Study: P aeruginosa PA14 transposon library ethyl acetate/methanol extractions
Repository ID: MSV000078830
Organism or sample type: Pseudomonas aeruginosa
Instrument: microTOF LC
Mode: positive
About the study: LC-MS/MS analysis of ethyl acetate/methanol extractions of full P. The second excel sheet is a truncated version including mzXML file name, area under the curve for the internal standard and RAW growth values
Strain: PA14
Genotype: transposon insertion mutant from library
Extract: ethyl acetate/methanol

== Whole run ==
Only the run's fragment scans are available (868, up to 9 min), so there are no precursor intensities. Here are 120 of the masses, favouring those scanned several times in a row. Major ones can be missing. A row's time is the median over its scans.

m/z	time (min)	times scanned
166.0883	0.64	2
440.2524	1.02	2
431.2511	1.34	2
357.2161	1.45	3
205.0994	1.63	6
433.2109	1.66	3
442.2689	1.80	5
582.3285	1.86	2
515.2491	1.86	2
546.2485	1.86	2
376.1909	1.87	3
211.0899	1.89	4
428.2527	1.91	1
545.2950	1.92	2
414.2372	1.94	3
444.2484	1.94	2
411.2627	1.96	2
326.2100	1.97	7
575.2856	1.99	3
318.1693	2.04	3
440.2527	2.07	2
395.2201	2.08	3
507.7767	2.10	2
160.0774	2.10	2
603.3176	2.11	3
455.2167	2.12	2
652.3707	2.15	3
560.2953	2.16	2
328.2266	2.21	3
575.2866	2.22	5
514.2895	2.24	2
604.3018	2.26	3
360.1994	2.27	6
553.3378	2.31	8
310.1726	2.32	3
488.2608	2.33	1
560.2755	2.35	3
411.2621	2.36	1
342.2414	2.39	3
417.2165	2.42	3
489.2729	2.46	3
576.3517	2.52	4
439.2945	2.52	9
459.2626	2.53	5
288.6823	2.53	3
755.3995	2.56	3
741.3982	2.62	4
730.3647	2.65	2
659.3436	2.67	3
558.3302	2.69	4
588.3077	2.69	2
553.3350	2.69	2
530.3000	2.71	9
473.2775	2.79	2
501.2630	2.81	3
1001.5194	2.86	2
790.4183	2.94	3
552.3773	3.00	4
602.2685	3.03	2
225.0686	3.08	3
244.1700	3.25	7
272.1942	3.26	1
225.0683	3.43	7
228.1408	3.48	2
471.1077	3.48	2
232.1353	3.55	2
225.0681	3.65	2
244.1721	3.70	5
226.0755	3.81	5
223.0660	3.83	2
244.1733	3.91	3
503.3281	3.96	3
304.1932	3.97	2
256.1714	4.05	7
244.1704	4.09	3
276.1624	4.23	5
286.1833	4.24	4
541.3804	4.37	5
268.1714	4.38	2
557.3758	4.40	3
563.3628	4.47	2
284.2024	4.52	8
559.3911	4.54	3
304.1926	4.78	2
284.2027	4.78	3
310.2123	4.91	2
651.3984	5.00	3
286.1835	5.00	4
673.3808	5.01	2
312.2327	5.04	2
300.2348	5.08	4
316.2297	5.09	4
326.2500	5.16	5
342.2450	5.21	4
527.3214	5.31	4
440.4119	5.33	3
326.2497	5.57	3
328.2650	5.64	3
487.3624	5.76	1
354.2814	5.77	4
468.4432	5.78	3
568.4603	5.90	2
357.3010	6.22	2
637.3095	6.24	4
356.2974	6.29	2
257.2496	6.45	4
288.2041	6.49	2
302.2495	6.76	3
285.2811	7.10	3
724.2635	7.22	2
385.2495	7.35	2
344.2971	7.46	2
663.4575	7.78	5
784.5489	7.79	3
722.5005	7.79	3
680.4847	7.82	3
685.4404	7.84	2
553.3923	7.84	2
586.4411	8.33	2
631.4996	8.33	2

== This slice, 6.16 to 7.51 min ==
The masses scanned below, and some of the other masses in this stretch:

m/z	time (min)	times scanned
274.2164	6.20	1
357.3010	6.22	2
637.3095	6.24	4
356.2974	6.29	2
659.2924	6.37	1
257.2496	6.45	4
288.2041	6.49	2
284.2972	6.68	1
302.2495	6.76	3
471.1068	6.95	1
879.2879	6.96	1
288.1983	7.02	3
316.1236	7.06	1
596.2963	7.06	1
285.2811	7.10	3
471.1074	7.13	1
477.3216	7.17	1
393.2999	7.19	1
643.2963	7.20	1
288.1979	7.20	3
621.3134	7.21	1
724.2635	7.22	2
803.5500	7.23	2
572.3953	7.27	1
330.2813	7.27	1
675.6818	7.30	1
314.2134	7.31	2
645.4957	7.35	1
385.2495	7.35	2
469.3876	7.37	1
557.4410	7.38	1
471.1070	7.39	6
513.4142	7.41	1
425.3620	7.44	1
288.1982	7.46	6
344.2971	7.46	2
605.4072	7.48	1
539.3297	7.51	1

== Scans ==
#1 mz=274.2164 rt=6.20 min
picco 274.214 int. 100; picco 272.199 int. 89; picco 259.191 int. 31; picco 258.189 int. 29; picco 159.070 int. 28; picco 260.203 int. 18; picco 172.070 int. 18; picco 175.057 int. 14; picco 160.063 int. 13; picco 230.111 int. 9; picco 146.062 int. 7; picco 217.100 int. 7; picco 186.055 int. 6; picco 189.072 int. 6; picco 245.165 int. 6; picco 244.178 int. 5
Ion formula C18H28NO+; adduct and structure open. A better scan would help confirm this.

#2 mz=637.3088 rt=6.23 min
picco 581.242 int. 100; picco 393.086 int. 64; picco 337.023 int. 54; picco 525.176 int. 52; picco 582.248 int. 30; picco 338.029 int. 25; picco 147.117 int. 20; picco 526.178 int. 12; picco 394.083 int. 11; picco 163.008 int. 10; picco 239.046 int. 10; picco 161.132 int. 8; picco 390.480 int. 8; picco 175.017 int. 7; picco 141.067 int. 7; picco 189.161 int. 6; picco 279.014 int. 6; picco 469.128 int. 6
Tentative composition C33H51O8P2+.
Candidates for C33H50O8P2 [M+H]+, with the chance of each:
- CC(C)(C)c1ccc(OP2(=O)OCC3(CO2)COP(=O)(Oc2ccc(C(C)(C)C)cc2C(C)(C)C)OC3)c(C(C)(C)C)c1 (0.47)
- something else (0.53)
Peak formulas, by exact mass:
- 141.067 = C4H14O3P+
- 147.117 = C11H15+
- 161.132 = C12H17+
- 393.086 = C15H23O8P2+
- 525.176 = C25H35O8P2+
- 581.242 = C29H43O8P2+

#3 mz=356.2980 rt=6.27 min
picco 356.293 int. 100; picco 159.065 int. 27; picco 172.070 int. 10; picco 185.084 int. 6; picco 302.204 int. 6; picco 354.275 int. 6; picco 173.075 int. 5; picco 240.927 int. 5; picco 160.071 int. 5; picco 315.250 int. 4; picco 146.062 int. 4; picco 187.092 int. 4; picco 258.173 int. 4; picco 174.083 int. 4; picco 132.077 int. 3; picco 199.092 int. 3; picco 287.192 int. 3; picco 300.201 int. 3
Ion formula C24H38NO+; adduct and structure open. A better scan would help confirm this.

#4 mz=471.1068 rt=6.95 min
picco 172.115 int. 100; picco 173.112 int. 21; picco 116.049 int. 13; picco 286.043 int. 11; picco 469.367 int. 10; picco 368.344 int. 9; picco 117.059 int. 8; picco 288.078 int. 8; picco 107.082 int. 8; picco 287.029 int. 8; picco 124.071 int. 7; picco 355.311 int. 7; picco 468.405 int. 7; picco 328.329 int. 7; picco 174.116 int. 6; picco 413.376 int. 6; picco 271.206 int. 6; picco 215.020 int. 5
Tentative composition C26H16N4NaO4+. This ion alone may not settle the call.

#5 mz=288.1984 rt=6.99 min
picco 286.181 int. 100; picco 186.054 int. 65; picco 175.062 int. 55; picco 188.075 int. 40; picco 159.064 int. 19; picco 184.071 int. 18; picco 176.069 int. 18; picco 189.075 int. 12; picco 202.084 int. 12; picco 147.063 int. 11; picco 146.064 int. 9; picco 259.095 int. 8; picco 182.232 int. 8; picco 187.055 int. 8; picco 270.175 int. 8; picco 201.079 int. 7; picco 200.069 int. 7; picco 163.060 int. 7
Likely calcium adduct ion: CaC17H30N+.

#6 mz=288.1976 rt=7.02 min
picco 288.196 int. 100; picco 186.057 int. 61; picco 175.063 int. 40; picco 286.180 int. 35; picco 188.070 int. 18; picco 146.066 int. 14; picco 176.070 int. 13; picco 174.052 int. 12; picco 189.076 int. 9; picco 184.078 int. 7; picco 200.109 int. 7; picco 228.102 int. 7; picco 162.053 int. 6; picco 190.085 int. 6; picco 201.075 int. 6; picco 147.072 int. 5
Ion formula C18H26NO2+; adduct and structure open.

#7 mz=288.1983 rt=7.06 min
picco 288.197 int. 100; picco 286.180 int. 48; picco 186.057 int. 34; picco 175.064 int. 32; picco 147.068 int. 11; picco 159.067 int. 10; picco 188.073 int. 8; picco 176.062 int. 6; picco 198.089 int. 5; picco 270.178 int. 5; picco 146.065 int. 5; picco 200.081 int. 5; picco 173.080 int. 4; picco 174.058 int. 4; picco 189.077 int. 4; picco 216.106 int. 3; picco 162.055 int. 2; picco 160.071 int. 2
Ion formula C18H26NO2+; adduct and structure open.

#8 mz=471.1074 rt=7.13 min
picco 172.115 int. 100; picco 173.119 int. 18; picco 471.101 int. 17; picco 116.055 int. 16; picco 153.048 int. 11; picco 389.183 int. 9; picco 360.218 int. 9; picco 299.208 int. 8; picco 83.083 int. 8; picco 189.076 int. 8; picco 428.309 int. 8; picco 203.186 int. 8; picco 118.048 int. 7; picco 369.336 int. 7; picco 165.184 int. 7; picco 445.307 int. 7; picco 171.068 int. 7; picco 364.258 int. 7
Tentative composition C26H16N4NaO4+. This ion alone may not settle the call. Much of the strong signal is not assigned to this ion.

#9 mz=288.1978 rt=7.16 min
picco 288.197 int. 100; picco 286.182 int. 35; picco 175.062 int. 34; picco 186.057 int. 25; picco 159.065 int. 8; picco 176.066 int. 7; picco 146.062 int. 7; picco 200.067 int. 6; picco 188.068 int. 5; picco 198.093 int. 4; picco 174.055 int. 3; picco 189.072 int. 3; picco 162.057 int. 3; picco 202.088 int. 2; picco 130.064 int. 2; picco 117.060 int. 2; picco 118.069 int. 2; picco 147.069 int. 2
Likely calcium adduct ion: CaC17H30N+.

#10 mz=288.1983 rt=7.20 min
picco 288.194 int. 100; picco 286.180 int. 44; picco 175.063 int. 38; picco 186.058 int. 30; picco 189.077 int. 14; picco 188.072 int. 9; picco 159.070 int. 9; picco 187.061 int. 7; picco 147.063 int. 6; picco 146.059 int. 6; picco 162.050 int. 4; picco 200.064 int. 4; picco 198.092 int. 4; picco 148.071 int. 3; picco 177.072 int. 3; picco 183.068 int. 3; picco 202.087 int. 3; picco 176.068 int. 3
Likely calcium adduct ion: CaC17H30N+.

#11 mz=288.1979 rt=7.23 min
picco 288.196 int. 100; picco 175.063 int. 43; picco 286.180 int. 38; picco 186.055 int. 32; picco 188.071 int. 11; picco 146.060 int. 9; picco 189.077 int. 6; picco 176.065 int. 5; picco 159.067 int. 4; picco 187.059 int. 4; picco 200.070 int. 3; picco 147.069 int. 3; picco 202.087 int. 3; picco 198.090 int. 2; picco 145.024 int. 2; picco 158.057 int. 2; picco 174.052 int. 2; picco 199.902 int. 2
Likely calcium adduct ion: CaC17H30N+.

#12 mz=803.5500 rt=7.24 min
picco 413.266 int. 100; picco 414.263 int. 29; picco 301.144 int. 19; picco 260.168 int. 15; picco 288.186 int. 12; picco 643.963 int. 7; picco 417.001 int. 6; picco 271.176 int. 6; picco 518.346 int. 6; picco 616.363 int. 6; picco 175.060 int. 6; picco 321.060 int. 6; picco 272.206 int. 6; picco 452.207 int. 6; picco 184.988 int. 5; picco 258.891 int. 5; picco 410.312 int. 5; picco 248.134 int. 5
Tentative composition C48H76NaO8+.

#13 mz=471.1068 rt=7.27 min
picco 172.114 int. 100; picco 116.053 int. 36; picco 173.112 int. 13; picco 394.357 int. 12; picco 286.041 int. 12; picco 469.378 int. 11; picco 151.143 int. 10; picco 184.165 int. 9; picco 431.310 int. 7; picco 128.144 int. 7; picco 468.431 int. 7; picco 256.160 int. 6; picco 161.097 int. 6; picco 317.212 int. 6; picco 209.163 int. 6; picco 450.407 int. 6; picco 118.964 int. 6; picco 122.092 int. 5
Tentative composition C26H16N4NaO4+. This ion alone may not settle the call. Much of the strong signal is not assigned to this ion.

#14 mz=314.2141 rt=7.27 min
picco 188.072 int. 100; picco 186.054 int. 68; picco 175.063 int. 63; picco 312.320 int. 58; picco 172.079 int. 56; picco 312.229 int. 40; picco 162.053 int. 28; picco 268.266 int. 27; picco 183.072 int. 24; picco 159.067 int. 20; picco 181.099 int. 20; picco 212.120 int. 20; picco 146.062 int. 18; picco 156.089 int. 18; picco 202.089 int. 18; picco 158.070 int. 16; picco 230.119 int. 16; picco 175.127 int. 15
Tentatively 1-hydroxy-2-[(Z)-undec-4-enyl]quinolin-4-one, CCCCCCC=CCCCc1cc(=O)c2ccccc2n1O or a related isomer (C20H27NO2, [M+H]+).
Peak formulas, by exact mass:
- 146.062 = C9H8NO+
- 162.053 = C9H8NO2+
- 186.054 = C11H8NO2+
- 188.072 = C11H10NO2+
- 230.119 = C14H16NO2+

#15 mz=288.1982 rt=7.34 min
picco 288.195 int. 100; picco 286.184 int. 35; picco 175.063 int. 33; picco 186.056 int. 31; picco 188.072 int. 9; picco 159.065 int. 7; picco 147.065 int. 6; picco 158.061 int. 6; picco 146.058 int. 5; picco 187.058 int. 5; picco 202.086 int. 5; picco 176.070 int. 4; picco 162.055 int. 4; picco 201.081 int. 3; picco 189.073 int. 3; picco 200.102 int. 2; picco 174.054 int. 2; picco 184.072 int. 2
Likely calcium adduct ion: CaC17H30N+.

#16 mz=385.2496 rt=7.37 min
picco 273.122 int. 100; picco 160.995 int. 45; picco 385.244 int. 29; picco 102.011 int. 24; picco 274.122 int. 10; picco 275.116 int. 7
Ion C19H37N4S2+, likely [M+H]+ of C19H36N4S2; structure open.
Candidates for C19H36N4S2 [M+H]+, with the chance of each:
- 6-(dioctylamino)-1H-1,3,5-triazine-2,4-dithione, CCCCCCCCN(CCCCCCCC)c1nc(=S)[nH]c(=S)[nH]1 (0.10)
- 6-[bis(2-ethylhexyl)amino]-1H-1,3,5-triazine-2,4-dithione, CCCCC(CC)CN(CC(CC)CCCC)c1nc(=S)[nH]c(=S)[nH]1 (0.06)
- something else (0.84)
Peak formulas, by exact mass:
- 273.122 = C11H21N4S2+
- 385.244 = precursor

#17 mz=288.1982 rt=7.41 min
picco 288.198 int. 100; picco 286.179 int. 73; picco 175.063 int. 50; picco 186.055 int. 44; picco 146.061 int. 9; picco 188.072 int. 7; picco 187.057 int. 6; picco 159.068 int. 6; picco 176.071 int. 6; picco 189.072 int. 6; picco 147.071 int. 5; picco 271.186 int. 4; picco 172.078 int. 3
Likely calcium adduct ion: CaC17H30N+.

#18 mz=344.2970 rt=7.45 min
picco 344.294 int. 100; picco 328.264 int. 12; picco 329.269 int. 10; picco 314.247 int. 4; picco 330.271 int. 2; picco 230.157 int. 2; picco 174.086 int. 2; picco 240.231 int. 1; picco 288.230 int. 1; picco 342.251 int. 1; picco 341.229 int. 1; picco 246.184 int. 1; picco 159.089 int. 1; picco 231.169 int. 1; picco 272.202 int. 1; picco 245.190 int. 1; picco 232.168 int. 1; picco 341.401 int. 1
Tentative composition C23H38NO+.
Peak formulas, by exact mass:
- 232.168 = C15H22NO+
- 240.231 = C15H30NO+
- 245.190 = C17H25O+
- 246.184 = C16H24NO+
- 272.202 = C18H26NO+
- 288.230 = C19H30NO+
- 314.247 = C21H32NO+
- 328.264 = C22H34NO+
- 344.294 = precursor

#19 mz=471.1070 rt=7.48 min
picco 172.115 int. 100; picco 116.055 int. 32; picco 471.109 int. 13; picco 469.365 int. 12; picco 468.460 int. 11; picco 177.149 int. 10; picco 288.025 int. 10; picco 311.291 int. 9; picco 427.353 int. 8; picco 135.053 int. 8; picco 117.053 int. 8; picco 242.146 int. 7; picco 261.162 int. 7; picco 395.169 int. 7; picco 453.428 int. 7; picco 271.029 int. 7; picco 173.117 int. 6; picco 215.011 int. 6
Tentative composition C26H16N4NaO4+. This ion alone may not settle the call.

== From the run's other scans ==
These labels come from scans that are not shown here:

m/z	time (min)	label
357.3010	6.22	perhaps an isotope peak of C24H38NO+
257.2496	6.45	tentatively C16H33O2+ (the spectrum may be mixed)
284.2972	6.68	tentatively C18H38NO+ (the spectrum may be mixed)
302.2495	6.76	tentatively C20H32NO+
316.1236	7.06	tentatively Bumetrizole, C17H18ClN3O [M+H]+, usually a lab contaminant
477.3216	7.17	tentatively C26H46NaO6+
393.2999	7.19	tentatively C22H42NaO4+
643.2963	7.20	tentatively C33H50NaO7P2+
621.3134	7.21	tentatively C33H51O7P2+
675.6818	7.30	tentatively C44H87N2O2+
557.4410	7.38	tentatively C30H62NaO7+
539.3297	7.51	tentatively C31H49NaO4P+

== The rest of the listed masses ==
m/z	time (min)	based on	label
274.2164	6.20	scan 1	probably C18H28NO+
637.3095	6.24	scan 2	tentatively C33H51O8P2+
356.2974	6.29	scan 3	probably C24H38NO+
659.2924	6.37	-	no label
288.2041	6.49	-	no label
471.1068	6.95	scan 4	tentatively C26H16N4NaO4+
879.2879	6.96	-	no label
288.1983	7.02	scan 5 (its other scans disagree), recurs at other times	probably a calcium adduct ion (perhaps background, or a peak's tail)
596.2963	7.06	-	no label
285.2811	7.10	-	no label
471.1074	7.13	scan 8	tentatively C26H16N4NaO4+ (the spectrum may be mixed)
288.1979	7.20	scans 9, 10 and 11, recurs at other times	probably a calcium adduct ion (perhaps background, or a peak's tail)
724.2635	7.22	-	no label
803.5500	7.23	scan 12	tentatively C48H76NaO8+
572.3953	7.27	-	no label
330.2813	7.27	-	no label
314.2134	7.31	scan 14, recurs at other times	tentatively 1-hydroxy-2-[(Z)-undec-4-enyl]quinolin-4-one or an isomer, C20H27NO2 [M+H]+ (perhaps background, or a peak's tail)
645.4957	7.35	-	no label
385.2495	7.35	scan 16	probably C19H36N4S2 [M+H]+
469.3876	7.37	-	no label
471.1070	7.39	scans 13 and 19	tentatively C26H16N4NaO4+ (the spectrum may be mixed)
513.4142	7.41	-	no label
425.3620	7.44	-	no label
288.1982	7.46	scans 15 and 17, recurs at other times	probably a calcium adduct ion (perhaps background, or a peak's tail)
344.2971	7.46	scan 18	tentatively C23H38NO+
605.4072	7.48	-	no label